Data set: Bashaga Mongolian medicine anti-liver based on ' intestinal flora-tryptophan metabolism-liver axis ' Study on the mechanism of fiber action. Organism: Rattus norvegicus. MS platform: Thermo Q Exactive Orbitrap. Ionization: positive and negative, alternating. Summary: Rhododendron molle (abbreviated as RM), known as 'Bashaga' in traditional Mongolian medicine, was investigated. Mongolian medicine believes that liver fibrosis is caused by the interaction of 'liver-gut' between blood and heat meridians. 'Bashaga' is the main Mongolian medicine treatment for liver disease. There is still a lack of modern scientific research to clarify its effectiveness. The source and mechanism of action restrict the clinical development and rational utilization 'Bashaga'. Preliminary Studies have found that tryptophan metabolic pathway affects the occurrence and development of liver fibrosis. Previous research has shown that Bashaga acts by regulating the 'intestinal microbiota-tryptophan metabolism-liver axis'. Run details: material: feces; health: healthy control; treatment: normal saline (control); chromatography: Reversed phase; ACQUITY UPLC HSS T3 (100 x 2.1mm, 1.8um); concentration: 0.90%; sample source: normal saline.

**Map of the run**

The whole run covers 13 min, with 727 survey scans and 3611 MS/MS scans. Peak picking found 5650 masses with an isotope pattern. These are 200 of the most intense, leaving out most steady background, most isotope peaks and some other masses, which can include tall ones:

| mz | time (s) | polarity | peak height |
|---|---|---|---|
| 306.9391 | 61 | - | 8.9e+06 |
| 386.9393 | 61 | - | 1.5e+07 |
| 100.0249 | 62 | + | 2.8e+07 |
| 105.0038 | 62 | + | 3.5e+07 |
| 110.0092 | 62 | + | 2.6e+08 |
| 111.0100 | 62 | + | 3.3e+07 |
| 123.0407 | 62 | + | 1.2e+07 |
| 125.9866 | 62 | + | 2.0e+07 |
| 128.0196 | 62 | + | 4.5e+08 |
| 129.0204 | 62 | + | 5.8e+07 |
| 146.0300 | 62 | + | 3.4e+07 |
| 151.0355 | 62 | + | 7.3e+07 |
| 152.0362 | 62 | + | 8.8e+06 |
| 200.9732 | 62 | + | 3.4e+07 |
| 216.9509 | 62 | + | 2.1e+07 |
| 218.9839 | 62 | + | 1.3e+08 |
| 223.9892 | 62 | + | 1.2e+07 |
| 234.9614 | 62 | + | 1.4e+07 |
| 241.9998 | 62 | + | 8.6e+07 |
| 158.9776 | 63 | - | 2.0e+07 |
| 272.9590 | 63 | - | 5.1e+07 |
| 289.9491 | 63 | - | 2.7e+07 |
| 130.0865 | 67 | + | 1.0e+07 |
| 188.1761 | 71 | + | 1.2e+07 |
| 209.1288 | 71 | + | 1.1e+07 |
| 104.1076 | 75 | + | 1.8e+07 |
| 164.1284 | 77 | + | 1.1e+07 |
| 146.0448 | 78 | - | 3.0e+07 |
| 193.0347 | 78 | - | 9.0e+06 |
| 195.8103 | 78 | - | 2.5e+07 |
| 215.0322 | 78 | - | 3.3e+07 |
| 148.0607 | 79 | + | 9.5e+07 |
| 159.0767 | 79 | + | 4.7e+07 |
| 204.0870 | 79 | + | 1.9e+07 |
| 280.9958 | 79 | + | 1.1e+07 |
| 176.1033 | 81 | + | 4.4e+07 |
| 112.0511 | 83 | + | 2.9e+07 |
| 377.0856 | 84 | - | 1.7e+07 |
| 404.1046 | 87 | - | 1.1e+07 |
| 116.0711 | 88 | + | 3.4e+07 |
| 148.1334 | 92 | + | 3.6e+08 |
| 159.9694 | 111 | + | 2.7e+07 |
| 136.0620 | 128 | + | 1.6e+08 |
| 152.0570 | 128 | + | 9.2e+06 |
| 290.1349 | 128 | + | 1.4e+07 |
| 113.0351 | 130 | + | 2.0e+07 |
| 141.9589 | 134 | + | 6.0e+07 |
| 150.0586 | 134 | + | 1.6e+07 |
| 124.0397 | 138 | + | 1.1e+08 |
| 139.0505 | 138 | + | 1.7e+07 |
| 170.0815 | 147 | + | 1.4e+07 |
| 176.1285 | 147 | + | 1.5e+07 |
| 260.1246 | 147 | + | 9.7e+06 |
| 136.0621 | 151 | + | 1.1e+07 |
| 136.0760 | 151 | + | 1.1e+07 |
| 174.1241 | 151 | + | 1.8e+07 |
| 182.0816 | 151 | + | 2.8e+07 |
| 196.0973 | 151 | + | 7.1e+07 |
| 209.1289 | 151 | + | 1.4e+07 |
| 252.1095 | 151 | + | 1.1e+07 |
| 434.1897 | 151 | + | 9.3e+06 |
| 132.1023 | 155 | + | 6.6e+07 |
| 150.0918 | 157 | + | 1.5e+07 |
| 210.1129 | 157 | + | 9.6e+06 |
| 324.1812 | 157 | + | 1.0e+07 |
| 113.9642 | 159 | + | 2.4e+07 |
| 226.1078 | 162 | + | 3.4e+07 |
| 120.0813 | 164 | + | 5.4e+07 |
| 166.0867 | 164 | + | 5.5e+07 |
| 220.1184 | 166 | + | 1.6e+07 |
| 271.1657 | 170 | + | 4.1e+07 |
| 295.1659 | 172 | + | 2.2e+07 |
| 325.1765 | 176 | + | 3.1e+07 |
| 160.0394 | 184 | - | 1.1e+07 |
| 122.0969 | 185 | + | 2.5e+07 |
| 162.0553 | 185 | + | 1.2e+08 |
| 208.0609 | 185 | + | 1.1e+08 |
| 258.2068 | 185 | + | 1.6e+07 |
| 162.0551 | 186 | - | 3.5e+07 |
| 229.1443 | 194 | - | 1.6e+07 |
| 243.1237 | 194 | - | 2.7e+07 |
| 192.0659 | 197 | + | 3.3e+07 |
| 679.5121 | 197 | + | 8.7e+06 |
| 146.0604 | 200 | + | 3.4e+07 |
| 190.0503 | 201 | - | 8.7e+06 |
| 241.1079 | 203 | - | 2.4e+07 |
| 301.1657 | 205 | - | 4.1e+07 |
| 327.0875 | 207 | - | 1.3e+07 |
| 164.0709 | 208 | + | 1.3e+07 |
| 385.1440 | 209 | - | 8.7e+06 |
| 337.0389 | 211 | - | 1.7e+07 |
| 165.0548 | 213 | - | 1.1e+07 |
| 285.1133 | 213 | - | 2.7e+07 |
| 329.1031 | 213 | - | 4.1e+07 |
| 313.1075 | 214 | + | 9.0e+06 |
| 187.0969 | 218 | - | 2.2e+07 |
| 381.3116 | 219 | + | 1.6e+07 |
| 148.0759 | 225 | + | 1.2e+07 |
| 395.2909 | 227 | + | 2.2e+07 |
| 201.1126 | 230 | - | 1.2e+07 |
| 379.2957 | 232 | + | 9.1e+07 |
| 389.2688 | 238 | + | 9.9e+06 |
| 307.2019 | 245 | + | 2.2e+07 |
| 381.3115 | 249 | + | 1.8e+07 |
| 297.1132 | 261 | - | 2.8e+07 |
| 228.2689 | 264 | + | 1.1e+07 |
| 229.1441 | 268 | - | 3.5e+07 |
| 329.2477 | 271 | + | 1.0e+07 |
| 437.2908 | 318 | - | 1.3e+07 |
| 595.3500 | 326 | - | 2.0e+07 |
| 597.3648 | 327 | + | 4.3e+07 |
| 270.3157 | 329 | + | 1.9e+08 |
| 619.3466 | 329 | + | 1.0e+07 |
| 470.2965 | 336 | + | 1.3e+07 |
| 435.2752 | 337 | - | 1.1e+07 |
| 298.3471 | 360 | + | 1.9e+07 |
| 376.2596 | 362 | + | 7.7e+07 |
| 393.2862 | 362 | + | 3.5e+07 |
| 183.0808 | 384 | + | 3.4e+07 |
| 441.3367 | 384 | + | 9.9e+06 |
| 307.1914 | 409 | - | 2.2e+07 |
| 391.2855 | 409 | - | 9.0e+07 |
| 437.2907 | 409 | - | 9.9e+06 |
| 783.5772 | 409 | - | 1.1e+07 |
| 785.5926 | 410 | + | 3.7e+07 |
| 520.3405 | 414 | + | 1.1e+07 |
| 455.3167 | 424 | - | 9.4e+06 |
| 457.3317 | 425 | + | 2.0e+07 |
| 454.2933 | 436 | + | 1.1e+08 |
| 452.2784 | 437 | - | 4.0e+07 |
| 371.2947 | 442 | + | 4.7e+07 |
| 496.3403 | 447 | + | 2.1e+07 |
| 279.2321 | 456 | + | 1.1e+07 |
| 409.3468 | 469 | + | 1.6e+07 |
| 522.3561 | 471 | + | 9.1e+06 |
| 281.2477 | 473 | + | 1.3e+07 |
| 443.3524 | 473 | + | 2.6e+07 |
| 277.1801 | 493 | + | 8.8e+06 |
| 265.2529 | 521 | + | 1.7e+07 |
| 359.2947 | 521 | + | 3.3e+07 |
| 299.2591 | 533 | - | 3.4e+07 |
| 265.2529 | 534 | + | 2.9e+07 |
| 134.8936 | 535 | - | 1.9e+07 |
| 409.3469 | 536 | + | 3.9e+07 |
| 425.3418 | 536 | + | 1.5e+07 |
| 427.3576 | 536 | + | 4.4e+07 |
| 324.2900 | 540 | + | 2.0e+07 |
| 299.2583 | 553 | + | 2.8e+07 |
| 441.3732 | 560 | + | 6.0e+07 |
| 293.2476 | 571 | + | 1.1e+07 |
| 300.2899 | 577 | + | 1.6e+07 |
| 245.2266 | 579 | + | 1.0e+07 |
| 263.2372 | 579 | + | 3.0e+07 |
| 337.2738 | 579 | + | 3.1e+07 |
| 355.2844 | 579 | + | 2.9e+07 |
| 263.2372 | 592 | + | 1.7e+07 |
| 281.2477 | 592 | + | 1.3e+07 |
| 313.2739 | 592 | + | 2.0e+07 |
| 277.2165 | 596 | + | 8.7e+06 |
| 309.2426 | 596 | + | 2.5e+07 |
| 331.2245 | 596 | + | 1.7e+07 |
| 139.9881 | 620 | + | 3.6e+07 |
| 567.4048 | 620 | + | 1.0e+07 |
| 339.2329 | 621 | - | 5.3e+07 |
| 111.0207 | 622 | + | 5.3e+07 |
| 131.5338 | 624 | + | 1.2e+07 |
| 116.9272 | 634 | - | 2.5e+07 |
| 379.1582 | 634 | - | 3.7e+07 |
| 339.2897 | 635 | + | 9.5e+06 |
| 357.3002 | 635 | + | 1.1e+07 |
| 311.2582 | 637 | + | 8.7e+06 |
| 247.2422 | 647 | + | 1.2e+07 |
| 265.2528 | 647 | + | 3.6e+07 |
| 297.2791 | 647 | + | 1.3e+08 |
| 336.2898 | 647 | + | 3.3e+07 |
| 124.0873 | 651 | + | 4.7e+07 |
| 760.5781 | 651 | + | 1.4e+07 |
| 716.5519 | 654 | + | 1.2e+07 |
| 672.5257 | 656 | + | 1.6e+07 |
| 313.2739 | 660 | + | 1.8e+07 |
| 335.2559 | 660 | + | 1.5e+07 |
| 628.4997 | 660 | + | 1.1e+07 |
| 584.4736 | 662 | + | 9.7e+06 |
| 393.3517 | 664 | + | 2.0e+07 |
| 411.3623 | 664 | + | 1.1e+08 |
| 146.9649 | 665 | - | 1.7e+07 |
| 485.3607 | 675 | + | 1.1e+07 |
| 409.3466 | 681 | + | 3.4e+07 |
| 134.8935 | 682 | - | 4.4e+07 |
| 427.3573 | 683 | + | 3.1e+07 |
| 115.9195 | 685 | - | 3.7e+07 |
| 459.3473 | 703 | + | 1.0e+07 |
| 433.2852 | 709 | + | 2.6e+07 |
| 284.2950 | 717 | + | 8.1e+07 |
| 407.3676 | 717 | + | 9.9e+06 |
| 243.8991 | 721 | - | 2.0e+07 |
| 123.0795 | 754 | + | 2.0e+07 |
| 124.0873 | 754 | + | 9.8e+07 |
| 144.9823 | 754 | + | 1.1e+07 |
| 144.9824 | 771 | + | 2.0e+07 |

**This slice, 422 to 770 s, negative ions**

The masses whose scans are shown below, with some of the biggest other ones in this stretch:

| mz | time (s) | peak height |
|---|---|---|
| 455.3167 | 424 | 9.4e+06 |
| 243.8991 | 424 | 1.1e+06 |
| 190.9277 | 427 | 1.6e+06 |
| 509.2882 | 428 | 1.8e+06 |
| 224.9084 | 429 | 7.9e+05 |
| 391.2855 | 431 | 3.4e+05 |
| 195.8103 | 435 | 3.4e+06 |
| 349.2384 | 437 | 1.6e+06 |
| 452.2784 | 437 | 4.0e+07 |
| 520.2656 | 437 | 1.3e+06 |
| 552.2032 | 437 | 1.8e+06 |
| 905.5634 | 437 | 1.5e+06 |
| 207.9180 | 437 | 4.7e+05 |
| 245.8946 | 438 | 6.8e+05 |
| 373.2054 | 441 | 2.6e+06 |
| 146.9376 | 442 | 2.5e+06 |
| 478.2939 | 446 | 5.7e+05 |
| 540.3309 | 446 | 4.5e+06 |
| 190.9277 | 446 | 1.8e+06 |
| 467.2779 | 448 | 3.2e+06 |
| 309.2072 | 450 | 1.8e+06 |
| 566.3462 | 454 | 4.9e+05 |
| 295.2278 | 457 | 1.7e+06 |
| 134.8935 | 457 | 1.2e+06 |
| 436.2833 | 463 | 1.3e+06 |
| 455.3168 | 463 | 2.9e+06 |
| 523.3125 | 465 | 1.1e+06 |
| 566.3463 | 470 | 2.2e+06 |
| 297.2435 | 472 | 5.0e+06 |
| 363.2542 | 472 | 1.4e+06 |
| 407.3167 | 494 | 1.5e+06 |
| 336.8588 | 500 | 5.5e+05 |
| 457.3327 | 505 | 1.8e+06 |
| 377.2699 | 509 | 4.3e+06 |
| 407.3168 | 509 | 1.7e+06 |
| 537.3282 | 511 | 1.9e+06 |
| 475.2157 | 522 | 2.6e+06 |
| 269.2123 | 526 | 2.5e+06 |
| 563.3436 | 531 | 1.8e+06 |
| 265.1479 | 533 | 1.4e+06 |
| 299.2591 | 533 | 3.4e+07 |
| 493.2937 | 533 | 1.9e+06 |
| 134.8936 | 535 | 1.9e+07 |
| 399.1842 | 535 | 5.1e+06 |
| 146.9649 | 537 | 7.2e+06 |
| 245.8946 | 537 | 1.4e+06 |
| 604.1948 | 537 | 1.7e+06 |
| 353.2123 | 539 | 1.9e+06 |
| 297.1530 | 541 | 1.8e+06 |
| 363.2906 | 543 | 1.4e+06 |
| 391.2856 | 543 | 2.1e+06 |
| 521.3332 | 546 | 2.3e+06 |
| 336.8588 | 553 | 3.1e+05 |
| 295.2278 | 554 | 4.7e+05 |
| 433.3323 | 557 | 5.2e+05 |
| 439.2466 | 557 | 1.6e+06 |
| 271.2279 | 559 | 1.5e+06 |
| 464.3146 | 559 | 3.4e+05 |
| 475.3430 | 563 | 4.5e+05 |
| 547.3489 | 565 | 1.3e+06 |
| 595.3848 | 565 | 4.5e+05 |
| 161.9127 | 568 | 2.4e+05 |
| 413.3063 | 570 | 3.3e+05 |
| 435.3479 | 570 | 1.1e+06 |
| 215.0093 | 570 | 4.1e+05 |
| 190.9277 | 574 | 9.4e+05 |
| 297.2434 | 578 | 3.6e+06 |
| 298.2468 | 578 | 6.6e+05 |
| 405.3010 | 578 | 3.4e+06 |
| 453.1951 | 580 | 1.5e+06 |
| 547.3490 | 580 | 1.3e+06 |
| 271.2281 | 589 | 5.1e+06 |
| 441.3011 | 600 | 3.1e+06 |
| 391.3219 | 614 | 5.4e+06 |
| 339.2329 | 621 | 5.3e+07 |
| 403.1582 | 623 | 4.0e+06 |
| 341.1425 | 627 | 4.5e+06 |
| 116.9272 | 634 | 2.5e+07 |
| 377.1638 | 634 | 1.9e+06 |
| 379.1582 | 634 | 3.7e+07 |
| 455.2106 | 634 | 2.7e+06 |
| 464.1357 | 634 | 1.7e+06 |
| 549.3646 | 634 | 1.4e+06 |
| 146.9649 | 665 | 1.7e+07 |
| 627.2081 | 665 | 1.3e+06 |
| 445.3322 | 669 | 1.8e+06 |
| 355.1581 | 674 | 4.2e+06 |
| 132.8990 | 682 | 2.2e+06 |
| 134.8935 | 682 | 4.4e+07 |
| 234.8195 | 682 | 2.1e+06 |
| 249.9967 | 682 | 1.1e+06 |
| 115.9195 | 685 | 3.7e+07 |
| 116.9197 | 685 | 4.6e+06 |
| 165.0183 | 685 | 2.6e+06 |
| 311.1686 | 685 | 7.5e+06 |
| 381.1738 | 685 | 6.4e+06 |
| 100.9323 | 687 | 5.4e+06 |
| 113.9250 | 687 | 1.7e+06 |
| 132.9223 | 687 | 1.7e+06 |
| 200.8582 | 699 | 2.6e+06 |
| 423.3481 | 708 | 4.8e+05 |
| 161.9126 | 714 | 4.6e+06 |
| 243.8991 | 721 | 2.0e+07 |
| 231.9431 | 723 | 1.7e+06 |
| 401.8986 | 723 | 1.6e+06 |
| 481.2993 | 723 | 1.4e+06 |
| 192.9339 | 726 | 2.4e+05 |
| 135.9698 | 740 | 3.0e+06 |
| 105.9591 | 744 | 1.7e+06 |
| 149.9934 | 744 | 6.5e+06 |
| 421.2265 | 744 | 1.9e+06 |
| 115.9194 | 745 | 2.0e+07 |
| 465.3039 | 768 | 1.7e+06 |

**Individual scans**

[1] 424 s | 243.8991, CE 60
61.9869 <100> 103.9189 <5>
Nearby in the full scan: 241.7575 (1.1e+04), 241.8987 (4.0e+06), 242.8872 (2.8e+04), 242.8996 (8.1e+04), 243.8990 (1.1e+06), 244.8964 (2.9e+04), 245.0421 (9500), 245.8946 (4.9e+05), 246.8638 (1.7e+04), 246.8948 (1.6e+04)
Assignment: Reads as inorganic or metal-containing ion.

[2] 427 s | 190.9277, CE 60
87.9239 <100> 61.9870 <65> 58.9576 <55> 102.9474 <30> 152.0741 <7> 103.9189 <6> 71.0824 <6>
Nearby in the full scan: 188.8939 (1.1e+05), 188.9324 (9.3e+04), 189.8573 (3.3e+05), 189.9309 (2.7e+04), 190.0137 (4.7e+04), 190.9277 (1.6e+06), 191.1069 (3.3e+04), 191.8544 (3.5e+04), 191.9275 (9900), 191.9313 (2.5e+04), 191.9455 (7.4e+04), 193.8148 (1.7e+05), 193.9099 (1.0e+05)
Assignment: Reads as inorganic or metal-containing ion.

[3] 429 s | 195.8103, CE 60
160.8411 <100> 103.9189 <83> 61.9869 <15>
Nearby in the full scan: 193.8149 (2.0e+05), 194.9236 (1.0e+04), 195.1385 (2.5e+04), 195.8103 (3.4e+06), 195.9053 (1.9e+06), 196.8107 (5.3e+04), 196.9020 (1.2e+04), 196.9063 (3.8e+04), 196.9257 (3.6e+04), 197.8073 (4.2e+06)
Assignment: Reads as inorganic or metal-containing ion.

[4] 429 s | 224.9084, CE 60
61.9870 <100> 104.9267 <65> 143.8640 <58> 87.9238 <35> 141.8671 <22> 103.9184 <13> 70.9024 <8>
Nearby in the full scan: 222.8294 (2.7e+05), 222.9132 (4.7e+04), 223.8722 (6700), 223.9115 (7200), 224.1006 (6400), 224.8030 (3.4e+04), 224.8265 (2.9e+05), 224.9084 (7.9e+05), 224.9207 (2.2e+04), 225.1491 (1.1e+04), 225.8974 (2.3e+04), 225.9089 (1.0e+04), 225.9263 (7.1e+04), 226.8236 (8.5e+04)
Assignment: Reads as inorganic or metal-containing ion.

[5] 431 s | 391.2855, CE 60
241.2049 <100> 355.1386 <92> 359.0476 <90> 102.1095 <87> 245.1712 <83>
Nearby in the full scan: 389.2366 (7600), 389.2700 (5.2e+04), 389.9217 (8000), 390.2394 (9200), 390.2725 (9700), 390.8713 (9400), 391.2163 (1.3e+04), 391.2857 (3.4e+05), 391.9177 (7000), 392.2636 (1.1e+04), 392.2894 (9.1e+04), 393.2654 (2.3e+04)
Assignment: Best ion formula, uncertain: C24H39O4-. Much of the strong signal is not assigned to this ion.

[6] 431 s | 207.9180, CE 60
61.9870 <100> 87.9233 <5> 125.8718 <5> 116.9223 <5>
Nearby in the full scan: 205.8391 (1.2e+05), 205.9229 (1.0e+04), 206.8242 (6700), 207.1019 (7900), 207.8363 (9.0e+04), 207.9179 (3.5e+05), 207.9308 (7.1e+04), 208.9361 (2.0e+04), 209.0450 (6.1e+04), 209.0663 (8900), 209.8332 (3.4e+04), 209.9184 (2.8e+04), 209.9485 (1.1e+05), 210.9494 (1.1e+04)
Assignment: Reads as inorganic or metal-containing ion.

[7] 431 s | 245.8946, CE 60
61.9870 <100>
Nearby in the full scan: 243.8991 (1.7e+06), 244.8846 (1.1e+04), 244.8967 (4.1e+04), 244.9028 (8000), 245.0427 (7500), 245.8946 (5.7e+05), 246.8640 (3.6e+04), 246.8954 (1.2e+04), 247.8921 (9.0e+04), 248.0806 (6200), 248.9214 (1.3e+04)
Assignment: Reads as inorganic or metal-containing ion.

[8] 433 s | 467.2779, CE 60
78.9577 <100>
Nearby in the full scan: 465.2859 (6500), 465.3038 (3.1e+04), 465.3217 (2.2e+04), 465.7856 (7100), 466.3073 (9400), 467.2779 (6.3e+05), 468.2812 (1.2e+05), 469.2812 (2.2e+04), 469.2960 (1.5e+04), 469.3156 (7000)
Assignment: Best ion formula, uncertain: C22H44O8P-. This scan alone may not settle the call.

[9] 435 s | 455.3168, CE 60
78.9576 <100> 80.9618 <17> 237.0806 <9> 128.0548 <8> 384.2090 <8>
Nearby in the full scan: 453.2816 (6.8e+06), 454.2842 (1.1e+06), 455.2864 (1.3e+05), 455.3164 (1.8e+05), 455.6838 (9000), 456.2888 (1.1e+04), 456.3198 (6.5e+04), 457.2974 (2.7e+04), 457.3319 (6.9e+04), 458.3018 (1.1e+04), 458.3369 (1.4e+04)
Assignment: Best ion formula, uncertain: C29H43O4-. Much of the strong signal is not assigned to this ion.

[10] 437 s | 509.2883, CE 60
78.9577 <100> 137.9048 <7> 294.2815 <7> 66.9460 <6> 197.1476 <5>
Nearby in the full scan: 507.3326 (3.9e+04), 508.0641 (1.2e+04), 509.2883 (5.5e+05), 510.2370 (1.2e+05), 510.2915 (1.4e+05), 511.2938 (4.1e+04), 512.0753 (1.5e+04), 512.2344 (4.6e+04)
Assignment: Best ion formula, uncertain: C24H46O9P-.

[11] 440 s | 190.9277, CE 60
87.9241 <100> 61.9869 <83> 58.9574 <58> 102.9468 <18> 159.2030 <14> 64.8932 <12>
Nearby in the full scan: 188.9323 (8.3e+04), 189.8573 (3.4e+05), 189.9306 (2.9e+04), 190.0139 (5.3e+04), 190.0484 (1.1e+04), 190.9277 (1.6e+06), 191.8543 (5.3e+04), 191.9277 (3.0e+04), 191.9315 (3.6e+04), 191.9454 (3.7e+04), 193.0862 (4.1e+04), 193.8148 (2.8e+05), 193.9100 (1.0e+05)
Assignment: Reads as inorganic or metal-containing ion.

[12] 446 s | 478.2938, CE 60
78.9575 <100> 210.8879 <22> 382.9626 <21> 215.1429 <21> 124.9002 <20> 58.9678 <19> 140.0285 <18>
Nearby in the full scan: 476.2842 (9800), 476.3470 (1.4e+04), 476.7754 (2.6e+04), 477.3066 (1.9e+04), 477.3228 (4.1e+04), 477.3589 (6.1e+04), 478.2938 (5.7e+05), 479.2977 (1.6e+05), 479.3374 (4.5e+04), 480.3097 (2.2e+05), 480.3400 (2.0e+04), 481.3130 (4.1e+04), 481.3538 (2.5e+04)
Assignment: Best ion formula, uncertain: C23H45NO7P-. This scan alone may not settle the call. Much of the strong signal is not assigned to this ion.

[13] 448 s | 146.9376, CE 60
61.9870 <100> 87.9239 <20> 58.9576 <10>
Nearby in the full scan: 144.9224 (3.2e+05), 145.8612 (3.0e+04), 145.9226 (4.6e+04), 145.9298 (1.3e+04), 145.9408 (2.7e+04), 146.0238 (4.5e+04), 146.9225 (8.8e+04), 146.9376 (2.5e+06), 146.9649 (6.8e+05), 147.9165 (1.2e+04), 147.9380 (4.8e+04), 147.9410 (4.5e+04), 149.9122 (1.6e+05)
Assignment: Reads as inorganic or metal-containing ion.

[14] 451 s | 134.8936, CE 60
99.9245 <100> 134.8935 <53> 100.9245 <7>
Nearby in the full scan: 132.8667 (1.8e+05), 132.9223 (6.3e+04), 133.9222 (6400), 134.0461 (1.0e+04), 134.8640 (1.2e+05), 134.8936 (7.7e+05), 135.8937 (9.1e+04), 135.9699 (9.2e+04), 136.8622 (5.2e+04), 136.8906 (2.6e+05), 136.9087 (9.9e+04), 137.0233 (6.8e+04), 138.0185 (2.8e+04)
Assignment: Reads as inorganic or metal-containing ion. This scan alone may not settle the call.

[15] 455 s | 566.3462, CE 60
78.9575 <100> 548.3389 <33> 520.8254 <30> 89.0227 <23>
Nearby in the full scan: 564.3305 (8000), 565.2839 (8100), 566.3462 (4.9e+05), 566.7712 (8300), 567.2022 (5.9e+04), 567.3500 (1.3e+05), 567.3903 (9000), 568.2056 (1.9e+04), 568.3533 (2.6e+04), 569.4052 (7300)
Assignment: Best ion formula, uncertain: C27H53NO9P-. Much of the strong signal is not assigned to this ion.

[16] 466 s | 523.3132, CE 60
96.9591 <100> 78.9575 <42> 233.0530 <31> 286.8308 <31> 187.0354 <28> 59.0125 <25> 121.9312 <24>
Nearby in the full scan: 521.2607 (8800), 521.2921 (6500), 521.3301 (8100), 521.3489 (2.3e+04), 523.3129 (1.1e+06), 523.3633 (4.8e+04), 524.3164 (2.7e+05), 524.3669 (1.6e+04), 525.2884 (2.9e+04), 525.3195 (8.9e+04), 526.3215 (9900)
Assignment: Best ion formula, uncertain: C25H47O11-. Much of the strong signal is not assigned to this ion.

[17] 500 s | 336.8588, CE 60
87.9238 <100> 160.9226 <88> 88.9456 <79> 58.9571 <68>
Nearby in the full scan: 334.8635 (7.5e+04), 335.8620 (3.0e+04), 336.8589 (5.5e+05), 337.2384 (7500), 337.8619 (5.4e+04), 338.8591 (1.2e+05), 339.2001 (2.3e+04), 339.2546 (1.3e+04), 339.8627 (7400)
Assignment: Reads as inorganic or metal-containing ion.

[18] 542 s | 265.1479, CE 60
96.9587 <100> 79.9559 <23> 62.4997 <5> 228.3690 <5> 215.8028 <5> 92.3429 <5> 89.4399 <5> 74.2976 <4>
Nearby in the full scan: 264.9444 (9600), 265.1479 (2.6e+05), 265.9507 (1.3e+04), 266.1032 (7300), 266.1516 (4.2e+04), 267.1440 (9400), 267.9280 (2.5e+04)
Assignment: Best ion formula, uncertain: C12H25O4S-.

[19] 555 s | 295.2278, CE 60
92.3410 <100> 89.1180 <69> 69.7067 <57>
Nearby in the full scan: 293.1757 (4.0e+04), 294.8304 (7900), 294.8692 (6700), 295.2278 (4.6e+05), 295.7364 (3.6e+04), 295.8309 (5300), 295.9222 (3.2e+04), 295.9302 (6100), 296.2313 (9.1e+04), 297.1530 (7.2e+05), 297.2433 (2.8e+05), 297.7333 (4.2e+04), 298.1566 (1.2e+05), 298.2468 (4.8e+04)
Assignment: Best ion formula, uncertain: C18H31O3-. This scan alone may not settle the call. Much of the strong signal is not assigned to this ion.

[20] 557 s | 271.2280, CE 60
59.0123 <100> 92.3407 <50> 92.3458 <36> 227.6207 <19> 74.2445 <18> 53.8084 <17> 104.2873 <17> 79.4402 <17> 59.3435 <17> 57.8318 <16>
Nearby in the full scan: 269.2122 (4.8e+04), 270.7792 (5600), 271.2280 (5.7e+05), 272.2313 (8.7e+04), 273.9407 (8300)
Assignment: Best ion formula, uncertain: C16H31O3-. This scan alone may not settle the call. Much of the strong signal is not assigned to this ion.

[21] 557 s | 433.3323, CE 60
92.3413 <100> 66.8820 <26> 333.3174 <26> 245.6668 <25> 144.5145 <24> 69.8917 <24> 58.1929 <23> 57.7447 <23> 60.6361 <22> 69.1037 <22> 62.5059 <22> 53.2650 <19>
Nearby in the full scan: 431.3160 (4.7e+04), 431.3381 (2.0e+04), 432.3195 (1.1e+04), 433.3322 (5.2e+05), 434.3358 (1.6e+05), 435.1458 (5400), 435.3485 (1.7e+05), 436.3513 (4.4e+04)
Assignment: Best ion formula, uncertain: C27H45O4-. This scan alone may not settle the call. Much of the strong signal is not assigned to this ion.

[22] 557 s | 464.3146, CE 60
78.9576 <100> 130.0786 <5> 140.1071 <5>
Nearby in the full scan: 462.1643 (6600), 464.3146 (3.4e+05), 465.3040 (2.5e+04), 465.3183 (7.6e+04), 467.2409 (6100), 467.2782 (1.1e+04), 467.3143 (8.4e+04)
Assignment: Best ion formula, uncertain: C23H47NO6P-.

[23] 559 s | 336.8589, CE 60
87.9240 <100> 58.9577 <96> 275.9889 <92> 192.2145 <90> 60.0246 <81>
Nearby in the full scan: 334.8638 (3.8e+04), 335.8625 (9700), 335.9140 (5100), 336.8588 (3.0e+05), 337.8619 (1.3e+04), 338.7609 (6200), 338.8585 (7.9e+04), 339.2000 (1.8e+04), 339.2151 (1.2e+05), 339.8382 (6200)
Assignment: Reads as inorganic or metal-containing ion.

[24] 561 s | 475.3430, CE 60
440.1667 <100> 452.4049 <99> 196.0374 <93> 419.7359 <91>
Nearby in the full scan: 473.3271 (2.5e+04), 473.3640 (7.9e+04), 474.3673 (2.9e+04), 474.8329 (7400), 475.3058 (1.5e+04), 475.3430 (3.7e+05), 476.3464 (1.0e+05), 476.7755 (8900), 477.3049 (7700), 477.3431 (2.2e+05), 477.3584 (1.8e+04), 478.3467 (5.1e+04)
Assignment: Best ion formula, uncertain: C29H47O5-. Much of the strong signal is not assigned to this ion.

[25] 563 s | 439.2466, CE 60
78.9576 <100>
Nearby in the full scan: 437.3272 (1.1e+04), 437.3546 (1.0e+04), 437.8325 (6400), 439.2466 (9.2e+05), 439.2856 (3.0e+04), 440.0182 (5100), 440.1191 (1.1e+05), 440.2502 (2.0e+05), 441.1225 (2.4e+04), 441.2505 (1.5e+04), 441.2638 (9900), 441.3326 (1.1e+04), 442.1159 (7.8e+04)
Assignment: Best ion formula, uncertain: C20H40O8P-. This scan alone may not settle the call.

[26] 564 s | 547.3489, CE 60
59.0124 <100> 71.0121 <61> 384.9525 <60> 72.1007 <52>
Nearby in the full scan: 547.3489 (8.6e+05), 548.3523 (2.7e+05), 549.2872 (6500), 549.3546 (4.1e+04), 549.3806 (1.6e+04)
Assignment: Best ion formula, uncertain: C28H51O10-. Much of the strong signal is not assigned to this ion.

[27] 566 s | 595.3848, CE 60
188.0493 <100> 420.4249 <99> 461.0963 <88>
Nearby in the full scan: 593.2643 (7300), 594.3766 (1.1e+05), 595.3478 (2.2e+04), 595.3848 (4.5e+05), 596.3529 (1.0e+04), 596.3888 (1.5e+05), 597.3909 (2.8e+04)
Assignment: Best ion formula, uncertain: C33H55O9-. This scan alone may not settle the call.

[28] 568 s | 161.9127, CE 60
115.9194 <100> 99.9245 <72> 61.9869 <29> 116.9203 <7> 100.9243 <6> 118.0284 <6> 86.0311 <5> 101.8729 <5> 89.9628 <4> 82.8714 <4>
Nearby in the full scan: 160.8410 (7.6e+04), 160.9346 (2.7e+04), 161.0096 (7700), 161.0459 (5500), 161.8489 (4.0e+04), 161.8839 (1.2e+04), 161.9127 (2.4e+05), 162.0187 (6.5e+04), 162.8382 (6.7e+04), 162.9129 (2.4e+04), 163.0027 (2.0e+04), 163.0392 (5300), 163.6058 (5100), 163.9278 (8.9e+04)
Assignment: Reads as inorganic or metal-containing ion.

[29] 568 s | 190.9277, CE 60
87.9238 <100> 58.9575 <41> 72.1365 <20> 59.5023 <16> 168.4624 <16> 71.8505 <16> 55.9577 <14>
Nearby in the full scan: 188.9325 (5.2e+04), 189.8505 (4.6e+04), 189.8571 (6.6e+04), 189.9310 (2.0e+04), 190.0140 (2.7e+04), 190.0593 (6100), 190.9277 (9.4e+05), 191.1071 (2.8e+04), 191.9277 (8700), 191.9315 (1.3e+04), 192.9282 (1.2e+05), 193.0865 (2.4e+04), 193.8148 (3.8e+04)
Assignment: Reads as inorganic or metal-containing ion. This scan alone may not settle the call.

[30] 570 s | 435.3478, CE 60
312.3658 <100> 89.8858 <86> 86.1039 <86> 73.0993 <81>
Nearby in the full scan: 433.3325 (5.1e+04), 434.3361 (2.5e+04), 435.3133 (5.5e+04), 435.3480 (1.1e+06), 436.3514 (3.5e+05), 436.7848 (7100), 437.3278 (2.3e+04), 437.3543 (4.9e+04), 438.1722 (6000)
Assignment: Best ion formula, uncertain: C27H47O4-. This scan alone may not settle the call. Much of the strong signal is not assigned to this ion.

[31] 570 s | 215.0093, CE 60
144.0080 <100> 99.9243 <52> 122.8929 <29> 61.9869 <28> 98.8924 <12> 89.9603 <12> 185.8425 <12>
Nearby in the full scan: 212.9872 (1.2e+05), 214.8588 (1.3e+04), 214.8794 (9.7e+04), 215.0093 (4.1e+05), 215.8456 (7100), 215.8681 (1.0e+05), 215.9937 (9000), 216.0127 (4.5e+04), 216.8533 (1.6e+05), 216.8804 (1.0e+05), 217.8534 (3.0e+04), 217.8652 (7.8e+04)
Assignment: Reads as inorganic or metal-containing ion.

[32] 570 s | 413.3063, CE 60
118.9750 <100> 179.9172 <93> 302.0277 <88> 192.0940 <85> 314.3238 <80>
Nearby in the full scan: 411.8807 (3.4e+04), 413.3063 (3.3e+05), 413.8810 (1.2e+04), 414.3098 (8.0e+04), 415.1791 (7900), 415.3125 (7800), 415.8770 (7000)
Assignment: Best ion formula, uncertain: C27H41O3-. Much of the strong signal is not assigned to this ion.

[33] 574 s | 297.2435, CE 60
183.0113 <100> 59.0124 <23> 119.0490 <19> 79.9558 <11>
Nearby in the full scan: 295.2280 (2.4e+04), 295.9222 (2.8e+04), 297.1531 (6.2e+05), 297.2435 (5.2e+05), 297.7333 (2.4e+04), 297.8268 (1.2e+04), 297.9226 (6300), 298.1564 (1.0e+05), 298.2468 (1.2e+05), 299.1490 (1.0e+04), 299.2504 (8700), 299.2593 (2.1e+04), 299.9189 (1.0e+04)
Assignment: Best ion formula, uncertain: C18H33O3-. Much of the strong signal is not assigned to this ion. The spectrum may be mixed.

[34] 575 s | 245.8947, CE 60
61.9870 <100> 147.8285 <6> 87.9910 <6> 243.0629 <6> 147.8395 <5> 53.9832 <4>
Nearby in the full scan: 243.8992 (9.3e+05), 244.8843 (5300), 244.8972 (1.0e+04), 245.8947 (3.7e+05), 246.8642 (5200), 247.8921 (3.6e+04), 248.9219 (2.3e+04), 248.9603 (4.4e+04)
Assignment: Reads as inorganic or metal-containing ion.

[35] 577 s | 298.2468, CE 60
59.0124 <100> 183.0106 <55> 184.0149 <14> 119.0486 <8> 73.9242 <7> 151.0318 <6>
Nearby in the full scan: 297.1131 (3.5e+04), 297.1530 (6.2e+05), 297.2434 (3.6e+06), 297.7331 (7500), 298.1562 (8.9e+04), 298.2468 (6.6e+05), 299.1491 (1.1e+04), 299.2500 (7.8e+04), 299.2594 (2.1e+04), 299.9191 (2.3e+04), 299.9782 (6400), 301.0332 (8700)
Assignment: Best ion formula, uncertain: C18H33O3-. What was isolated is the M+1 isotope of that ion.

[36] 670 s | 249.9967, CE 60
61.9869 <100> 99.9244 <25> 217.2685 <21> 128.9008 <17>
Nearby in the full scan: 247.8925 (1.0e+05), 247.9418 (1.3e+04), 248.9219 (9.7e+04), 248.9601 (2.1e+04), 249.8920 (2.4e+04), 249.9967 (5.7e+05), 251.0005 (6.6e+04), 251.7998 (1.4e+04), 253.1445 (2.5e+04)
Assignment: Reads as inorganic or metal-containing ion.

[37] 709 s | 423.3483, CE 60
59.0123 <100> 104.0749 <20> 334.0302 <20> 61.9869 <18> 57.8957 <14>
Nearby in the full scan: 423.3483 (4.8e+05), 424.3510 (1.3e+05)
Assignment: Best ion formula, uncertain: C26H47O4-. Much of the strong signal is not assigned to this ion.

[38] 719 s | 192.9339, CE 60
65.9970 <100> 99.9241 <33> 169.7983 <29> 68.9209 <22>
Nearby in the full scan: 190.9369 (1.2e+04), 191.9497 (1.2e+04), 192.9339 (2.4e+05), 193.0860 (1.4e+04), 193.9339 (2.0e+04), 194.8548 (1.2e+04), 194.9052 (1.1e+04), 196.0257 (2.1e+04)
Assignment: Reads as inorganic or metal-containing ion.

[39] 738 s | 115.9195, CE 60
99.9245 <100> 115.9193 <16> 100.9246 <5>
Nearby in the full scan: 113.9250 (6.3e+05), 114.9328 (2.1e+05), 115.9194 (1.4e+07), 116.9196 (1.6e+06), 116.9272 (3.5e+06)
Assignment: Reads as inorganic or metal-containing ion.

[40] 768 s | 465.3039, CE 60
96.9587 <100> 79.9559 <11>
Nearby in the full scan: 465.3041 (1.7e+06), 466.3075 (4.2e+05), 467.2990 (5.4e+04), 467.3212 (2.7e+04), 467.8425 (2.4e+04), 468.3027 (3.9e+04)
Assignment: Ion formula C27H45O4S-; adduct and structure open. This scan alone may not settle the call.

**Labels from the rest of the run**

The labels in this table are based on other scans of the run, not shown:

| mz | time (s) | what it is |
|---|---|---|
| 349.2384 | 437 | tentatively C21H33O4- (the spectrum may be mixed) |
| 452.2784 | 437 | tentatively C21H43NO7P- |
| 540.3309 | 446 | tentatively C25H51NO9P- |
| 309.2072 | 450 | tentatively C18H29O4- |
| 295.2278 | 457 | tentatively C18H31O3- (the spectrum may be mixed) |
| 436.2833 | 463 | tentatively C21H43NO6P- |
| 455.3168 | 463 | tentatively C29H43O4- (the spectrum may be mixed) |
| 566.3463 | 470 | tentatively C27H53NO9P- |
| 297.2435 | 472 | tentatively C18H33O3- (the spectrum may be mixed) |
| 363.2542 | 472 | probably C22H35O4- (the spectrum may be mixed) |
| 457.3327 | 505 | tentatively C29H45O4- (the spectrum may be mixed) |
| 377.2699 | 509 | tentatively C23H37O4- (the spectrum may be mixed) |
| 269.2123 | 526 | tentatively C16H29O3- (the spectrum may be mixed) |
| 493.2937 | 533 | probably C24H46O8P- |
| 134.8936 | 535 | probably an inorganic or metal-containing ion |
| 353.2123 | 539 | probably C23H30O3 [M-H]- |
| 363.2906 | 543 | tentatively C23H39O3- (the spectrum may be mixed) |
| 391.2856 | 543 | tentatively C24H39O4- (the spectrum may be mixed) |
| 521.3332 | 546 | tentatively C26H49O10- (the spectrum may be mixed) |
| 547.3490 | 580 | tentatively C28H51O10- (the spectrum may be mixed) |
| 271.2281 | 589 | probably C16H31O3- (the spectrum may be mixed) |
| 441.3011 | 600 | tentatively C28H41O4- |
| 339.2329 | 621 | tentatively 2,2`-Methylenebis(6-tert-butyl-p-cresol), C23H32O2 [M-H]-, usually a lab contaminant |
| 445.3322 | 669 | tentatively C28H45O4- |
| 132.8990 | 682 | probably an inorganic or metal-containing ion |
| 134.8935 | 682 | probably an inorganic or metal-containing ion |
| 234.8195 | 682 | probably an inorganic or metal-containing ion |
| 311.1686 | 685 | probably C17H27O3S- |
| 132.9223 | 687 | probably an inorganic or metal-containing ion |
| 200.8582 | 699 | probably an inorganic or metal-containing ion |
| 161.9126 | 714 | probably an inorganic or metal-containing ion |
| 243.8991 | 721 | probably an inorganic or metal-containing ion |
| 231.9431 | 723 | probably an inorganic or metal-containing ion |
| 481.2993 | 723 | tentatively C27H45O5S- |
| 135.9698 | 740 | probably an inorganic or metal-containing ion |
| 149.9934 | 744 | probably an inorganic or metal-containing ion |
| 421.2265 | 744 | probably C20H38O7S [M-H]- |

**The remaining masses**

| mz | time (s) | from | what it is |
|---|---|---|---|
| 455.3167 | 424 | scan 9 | tentatively C29H43O4- (the spectrum may be mixed) |
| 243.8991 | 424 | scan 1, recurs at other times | probably an inorganic or metal-containing ion (perhaps background, or a peak's tail) |
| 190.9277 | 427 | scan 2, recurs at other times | probably an inorganic or metal-containing ion (perhaps background, or a peak's tail) |
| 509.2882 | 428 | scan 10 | tentatively C24H46O9P- |
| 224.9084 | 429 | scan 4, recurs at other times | probably an inorganic or metal-containing ion (perhaps background, or a peak's tail) |
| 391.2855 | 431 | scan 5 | tentatively C24H39O4- (the spectrum may be mixed) |
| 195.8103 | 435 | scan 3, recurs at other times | probably an inorganic or metal-containing ion (perhaps background, or a peak's tail) |
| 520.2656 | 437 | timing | probably [M-H+HCOONa]- of the molecule that gives 452.2784 (tentatively C21H44NO7P) |
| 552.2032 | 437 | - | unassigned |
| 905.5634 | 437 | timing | probably [2M-H]- of the molecule that gives 452.2784 (tentatively C21H44NO7P) |
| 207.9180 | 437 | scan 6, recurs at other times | probably an inorganic or metal-containing ion (perhaps background, or a peak's tail) |
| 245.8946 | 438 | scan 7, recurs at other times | probably an inorganic or metal-containing ion (perhaps background, or a peak's tail) |
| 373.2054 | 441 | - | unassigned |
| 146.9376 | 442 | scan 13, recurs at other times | probably an inorganic or metal-containing ion (perhaps background, or a peak's tail) |
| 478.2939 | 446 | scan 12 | tentatively C23H45NO7P- (the spectrum may be mixed) |
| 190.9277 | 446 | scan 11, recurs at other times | probably an inorganic or metal-containing ion (perhaps background, or a peak's tail) |
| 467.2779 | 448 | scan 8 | tentatively C22H44O8P- |
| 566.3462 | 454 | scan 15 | tentatively C27H53NO9P- (the spectrum may be mixed) |
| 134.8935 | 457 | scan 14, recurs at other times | probably an inorganic or metal-containing ion (perhaps background, or a peak's tail) |
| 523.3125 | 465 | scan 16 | tentatively C25H47O11- (the spectrum may be mixed) |
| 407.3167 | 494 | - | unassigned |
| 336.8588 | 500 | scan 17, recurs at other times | probably an inorganic or metal-containing ion (perhaps background, or a peak's tail) |
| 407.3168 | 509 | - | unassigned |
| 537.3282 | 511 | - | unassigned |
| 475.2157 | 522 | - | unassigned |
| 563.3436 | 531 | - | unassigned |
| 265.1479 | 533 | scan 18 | tentatively C12H25O4S- |
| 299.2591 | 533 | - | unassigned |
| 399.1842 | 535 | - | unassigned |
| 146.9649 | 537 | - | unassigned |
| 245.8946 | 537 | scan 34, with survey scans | probably an isotope peak of 243.8991 |
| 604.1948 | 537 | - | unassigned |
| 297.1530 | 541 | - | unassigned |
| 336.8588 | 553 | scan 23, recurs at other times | probably an inorganic or metal-containing ion (perhaps background, or a peak's tail) |
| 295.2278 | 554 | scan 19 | tentatively C18H31O3- (the spectrum may be mixed) |
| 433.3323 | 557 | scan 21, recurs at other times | tentatively C27H45O4- (the spectrum may be mixed) (perhaps background, or a peak's tail) |
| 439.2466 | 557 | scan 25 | tentatively C20H40O8P- |
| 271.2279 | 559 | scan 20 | tentatively C16H31O3- (the spectrum may be mixed) |
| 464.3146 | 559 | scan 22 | tentatively C23H47NO6P- |
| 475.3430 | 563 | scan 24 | tentatively C29H47O5- (the spectrum may be mixed) |
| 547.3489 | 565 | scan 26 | tentatively C28H51O10- (the spectrum may be mixed) |
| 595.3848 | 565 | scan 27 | tentatively C33H55O9- |
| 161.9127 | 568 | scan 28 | probably an inorganic or metal-containing ion |
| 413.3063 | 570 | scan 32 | tentatively C27H41O3- (the spectrum may be mixed) |
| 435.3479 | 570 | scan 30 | tentatively C27H47O4- (the spectrum may be mixed) |
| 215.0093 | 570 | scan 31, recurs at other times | probably an inorganic or metal-containing ion (perhaps background, or a peak's tail) |
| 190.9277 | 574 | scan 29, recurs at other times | probably an inorganic or metal-containing ion (perhaps background, or a peak's tail) |
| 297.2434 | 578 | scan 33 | tentatively C18H33O3- (the spectrum may be mixed) |
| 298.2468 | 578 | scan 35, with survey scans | probably an isotope peak of 297.2434 |
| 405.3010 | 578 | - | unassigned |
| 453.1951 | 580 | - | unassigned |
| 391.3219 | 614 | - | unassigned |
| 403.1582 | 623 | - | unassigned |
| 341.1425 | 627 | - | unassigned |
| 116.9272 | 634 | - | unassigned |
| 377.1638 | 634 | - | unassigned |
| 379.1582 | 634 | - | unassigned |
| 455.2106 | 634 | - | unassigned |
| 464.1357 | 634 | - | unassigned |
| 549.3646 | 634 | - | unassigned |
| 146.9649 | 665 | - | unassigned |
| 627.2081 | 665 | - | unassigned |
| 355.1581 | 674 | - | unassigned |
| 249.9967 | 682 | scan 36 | probably an inorganic or metal-containing ion |
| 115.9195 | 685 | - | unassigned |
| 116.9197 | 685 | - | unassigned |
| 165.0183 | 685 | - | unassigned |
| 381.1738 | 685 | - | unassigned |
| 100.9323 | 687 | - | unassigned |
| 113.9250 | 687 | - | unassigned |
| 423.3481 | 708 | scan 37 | tentatively C26H47O4- (the spectrum may be mixed) |
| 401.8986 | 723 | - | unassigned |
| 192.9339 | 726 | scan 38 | probably an inorganic or metal-containing ion |
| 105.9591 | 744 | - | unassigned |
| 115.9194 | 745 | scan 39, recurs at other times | probably an inorganic or metal-containing ion (perhaps background, or a peak's tail) |
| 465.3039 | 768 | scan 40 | probably C27H45O4S- |

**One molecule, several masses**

- At 437 s, 3 masses probably come from one molecule, C21H44NO7P: 452.2784 [M-H]-, 520.2656 [M-H+HCOONa]- and 905.5634 [2M-H]-.